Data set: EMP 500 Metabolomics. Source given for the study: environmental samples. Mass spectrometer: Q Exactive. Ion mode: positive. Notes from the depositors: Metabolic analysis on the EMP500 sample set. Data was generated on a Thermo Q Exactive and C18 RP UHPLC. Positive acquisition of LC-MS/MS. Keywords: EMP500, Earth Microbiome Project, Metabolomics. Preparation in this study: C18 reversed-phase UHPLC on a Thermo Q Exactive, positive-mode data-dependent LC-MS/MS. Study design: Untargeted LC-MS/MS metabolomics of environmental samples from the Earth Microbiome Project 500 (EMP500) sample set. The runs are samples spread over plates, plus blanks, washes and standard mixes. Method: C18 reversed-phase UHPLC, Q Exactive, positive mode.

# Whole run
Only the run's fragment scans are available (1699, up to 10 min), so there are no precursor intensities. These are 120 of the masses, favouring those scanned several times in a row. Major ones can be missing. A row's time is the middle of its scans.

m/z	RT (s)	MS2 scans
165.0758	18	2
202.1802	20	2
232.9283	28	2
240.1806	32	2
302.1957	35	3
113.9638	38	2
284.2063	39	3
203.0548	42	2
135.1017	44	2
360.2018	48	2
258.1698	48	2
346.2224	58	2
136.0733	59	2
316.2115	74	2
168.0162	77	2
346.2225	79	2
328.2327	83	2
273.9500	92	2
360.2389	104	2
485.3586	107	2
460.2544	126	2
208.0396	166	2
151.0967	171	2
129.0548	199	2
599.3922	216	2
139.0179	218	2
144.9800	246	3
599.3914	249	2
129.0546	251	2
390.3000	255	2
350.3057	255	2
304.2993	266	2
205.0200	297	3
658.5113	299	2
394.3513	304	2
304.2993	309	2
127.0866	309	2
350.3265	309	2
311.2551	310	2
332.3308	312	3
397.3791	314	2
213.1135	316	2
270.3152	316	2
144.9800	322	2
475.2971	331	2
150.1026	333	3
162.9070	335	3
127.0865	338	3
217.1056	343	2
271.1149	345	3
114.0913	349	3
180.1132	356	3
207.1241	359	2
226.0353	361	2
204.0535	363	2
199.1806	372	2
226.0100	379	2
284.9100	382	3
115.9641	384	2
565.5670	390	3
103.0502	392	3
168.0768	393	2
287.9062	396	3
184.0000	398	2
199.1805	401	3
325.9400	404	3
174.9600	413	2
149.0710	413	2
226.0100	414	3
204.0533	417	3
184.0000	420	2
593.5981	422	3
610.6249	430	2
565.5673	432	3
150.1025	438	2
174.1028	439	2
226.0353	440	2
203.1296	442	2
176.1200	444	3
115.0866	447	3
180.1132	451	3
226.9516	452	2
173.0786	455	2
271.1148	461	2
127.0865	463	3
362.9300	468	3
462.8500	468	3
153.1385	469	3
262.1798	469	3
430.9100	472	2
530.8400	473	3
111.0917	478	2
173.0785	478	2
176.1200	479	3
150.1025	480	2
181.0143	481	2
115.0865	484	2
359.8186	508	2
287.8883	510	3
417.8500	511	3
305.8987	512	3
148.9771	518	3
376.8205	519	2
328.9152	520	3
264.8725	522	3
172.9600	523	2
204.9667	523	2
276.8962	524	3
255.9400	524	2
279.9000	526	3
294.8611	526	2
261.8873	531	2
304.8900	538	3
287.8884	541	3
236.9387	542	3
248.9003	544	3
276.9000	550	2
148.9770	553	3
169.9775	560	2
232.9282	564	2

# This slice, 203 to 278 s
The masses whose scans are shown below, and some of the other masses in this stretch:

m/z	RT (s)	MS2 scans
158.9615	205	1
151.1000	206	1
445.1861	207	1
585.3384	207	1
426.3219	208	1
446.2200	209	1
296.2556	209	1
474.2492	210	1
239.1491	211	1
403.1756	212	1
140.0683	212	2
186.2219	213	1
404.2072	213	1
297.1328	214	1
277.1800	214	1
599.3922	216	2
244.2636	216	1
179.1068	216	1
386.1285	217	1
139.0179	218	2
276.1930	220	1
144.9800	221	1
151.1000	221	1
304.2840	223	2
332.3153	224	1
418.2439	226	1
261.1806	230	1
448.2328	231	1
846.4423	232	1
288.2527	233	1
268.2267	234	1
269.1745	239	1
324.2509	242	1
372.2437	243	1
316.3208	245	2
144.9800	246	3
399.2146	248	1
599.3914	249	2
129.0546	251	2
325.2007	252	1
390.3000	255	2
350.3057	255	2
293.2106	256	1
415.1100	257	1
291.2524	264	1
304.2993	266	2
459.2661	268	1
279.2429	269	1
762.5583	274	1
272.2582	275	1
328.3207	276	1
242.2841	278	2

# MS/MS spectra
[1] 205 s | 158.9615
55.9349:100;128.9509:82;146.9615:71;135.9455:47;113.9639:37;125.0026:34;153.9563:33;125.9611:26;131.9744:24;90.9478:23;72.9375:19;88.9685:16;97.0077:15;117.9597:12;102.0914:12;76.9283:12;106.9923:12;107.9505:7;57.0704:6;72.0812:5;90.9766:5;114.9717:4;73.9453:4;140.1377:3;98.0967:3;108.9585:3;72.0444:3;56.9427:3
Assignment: Reads as salt cluster ion.

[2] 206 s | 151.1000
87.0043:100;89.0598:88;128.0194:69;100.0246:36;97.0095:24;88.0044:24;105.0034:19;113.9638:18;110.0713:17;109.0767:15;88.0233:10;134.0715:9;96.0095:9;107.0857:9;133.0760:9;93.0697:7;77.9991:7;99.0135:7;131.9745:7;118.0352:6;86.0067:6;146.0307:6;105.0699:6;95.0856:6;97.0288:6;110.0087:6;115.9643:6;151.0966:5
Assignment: Low-mass fragments fit 109.0767 C6H9N2+, 107.0857 C8H11+, 105.0699 C8H9+, 95.0856 C7H11+, 93.0697 C7H9+.

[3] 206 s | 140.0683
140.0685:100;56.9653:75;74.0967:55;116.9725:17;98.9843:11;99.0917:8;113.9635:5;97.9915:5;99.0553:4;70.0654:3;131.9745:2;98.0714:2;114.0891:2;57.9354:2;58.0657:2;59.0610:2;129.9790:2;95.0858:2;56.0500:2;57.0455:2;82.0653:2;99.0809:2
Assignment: Low-mass fragments fit 99.0553 C4H7N2O+.

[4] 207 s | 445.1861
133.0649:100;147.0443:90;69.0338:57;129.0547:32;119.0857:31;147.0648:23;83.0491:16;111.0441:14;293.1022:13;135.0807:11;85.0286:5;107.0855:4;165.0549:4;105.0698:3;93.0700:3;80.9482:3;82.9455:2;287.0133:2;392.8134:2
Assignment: Candidate ion formulas, none certain: C24H29O8+ 0.63. Under C24H29O8+: assigned ions: 293.1022 C15H17O6+, 165.0549 C9H9O3+, 147.0648 C6H11O4+, 147.0443 C9H7O2+, 135.0807 C9H11O+, 133.0649 C9H9O+, 129.0547 C6H9O3+, 119.0857 C9H11+, 111.0441 C6H7O2+, 107.0855 C8H11+, 85.0286 C4H5O2+, 83.0491 C5H7O+, 69.0338 C4H5O+.

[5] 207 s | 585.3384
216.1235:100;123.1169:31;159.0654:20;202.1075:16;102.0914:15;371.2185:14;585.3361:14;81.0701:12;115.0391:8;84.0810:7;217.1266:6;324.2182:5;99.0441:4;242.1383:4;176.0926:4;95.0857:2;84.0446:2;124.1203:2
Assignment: Tentative composition C29H49N2O10+.
Annotated peaks:
- m/z 81.0701 C6H9+
- m/z 84.0810 C5H10N+
- m/z 99.0441 C5H7O2+
- m/z 102.0914 C5H12NO+
- m/z 115.0391 C5H7O3+
- m/z 123.1169 C9H15+
- m/z 159.0654 C7H11O4+
- m/z 202.1075 C9H16NO4+
- m/z 216.1235 C10H18NO4+
- m/z 324.2182 C18H30NO4+
- m/z 371.2185 C18H31N2O6+
- m/z 585.3361 C29H49N2O10+ (precursor)

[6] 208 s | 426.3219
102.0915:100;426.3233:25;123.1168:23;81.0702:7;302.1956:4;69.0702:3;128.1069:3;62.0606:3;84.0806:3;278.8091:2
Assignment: C24H44NO5+; most likely C24H43NO5 as [M+H]+. No structure assigned.
Annotated peaks:
- m/z 81.0702 C6H9+
- m/z 102.0915 C5H12NO+
- m/z 123.1168 C9H15+
- m/z 302.1956 C15H28NO5+ (loss of C9H16)
- m/z 426.3233 C24H44NO5+ (precursor)

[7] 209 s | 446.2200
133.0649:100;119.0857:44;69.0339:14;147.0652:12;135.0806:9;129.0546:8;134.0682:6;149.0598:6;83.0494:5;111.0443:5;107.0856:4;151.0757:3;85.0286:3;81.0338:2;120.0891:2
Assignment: Low-mass fragments fit 119.0857 C9H11+, 69.0339 C4H5O+. Candidate ion formulas, none certain: C21H36NO7S+ 0.34; C24H32NO7+ 0.08.

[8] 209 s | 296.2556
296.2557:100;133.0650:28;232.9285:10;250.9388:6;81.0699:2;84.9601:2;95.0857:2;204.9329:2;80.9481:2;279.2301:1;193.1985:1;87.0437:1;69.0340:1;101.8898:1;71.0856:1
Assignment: Ion formula C16H35NNaO2+; adduct and structure open. Another ion of the same compound would help confirm this.

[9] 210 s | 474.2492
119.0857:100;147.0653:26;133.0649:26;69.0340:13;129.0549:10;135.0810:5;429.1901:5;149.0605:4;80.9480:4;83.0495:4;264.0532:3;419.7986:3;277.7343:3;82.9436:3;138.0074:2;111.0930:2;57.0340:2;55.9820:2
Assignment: Low-mass fragments fit 135.0810 C9H11O+, 119.0857 C9H11+, 69.0340 C4H5O+. Candidate ion formulas, none certain: C26H36NO7+ 0.48; C19H41NO10P+ 0.10.

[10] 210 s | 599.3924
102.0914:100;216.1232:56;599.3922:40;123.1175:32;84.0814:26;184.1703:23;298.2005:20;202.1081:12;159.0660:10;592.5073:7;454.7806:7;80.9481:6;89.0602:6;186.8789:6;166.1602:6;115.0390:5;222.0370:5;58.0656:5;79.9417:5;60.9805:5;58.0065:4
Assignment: Low-mass fragments fit 166.1602 C11H20N+, 123.1175 C9H15+, 115.0390 C5H7O3+, 89.0602 C4H9O2+, 84.0814 C5H10N+, 58.0656 C3H8N+. Possible markers: 84.0814 (lysine or pipecolate immonium).

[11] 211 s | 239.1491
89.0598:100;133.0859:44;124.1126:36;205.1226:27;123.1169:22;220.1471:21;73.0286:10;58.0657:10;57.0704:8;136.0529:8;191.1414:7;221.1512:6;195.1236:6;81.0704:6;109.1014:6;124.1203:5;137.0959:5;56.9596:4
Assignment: Likely pentaethylene glycol, OCCOCCOCCOCCOCCO (C10H22O6, [M+H]+).
Chance of each structure for C10H22O6 [M+H]+:
- pentaethylene glycol, OCCOCCOCCOCCOCCO, p=0.81
- not listed, p=0.19
Annotated peaks:
- m/z 57.0704 C4H9+ (loss of C6H14O6)
- m/z 73.0286 C3H5O2+
- m/z 81.0704 C6H9+
- m/z 89.0598 C4H9O2+ from *CCOCCO
- m/z 109.1014 C8H13+
- m/z 123.1169 C9H15+
- m/z 133.0859 C6H13O3+ from *CCOCCOCCO
- m/z 137.0959 C9H13O+
- m/z 195.1236 C8H19O5+ (loss of C2H4O)

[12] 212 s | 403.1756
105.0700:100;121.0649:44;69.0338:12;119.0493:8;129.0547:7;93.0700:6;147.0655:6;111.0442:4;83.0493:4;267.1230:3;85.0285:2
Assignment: C22H27O7+; most likely C22H26O7 as [M+H]+. No structure assigned.
Chance of each structure for C22H26O7 [M+H]+:
- Cc1ccc(C2OC3COC(c4ccc(CO)cc4)OC3C(C(O)CO)O2)cc1 (in silico), p=0.15
- not listed, p=0.85
Annotated peaks:
- m/z 69.0338 C4H5O+
- m/z 93.0700 C7H9+
- m/z 105.0700 C8H9+
- m/z 119.0493 C8H7O+
- m/z 121.0649 C8H9O+
- m/z 129.0547 C6H9O3+
- m/z 147.0655 C6H11O4+

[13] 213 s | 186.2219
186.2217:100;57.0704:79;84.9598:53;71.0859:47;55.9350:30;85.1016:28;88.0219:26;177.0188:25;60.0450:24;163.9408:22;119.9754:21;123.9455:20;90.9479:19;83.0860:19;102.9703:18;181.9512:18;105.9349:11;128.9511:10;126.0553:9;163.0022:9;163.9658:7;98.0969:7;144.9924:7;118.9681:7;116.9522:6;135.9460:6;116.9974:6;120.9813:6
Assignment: Ion formula C12H28N+; adduct and structure open.

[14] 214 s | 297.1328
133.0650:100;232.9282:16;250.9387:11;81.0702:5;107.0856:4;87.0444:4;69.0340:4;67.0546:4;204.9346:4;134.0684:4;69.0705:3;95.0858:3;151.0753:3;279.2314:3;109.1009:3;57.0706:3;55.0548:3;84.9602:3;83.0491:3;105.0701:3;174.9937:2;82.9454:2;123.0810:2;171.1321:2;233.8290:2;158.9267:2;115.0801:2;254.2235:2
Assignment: C15H21O6+; most likely C15H20O6 as [M+H]+. No structure assigned.
Annotated peaks:
- m/z 67.0546 C5H7+
- m/z 69.0340 C4H5O+
- m/z 81.0702 C6H9+
- m/z 87.0444 C4H7O2+
- m/z 107.0856 C8H11+ (loss of C7H10O6)
- m/z 133.0650 C9H9O+ (loss of C6H12O5)

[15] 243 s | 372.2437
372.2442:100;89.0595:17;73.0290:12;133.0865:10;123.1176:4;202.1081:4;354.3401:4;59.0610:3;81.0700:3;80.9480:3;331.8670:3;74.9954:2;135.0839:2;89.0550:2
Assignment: Low-mass fragments fit 133.0865 C6H13O3+, 123.1176 C9H15+, 89.0595 C4H9O2+, 81.0700 C6H9+, 73.0290 C3H5O2+, 59.0610 C2H7N2+. Possible markers: 133.0865 (polyethylene glycol unit), 89.0595 (polyethylene glycol unit).

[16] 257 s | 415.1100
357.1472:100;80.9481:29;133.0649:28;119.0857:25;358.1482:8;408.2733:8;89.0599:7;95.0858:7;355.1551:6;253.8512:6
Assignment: Low-mass fragments fit 119.0857 C9H11+, 95.0858 C7H11+, 89.0599 C4H9O2+.

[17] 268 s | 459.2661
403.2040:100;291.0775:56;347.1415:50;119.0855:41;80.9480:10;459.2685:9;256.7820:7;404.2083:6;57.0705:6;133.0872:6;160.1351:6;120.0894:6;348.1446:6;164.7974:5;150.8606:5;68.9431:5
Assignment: Precursor loses C4H8 to 403.2040. Low-mass fragments fit 119.0855 C9H11+, 57.0705 C4H9+. Candidate ion formulas, none certain: C29H35N2O3+ 0.08.

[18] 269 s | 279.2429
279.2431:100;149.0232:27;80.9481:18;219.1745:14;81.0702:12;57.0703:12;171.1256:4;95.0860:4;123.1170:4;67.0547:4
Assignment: Low-mass fragments fit 123.1170 C9H15+, 95.0860 C7H11+, 81.0702 C6H9+, 67.0547 C5H7+, 57.0703 C4H9+.

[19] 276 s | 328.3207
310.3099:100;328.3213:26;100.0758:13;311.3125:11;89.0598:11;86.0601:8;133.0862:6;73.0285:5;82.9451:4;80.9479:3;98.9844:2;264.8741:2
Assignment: C20H42NO2+; most likely C20H41NO2 as [M+H]+. No structure assigned.
Annotated peaks:
- m/z 73.0285 C3H5O2+
- m/z 86.0601 C4H8NO+
- m/z 100.0758 C5H10NO+
- m/z 310.3099 C20H40NO+ (loss of H2O)
- m/z 328.3213 C20H42NO2+ (precursor)

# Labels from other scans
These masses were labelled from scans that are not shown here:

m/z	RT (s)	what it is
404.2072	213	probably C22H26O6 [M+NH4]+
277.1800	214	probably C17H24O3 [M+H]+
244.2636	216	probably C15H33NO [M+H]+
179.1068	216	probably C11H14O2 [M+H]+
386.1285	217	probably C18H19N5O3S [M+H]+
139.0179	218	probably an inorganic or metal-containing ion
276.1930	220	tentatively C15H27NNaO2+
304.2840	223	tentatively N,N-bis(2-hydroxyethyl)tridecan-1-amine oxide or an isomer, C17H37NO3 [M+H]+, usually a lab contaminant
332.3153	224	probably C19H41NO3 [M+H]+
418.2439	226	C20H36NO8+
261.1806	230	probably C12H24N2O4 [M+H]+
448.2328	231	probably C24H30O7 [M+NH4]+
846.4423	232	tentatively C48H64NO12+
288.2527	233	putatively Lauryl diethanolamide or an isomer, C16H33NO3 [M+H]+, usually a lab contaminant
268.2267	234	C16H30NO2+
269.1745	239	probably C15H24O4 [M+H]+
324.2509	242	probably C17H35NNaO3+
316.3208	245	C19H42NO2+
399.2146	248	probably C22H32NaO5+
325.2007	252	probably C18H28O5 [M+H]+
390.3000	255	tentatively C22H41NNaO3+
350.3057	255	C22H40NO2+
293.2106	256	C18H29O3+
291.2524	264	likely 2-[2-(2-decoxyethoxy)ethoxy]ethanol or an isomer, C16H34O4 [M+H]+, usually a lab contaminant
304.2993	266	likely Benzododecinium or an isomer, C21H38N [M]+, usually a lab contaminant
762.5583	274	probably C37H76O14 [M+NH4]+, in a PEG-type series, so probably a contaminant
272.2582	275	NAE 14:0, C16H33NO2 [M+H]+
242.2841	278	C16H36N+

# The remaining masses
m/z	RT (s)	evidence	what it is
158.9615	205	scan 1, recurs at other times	probably a salt cluster ion (perhaps background, or a peak's tail)
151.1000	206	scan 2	unlabelled
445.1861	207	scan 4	unlabelled
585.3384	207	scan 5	tentatively C29H49N2O10+
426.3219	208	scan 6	probably C24H43NO5 [M+H]+
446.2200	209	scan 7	unlabelled
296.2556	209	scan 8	probably C16H35NNaO2+
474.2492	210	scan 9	unlabelled
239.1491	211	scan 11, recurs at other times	likely pentaethylene glycol, C10H22O6 [M+H]+, usually a lab contaminant (perhaps background, or a peak's tail)
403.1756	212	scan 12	probably C22H26O7 [M+H]+
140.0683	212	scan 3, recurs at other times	unlabelled (perhaps background, or a peak's tail)
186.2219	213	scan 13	probably C12H28N+
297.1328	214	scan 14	probably C15H20O6 [M+H]+
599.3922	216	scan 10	unlabelled
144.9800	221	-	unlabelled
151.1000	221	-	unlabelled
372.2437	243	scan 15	unlabelled
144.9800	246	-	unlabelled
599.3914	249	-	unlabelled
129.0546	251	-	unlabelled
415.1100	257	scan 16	unlabelled
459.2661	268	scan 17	unlabelled
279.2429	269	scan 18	unlabelled
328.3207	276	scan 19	probably C20H41NO2 [M+H]+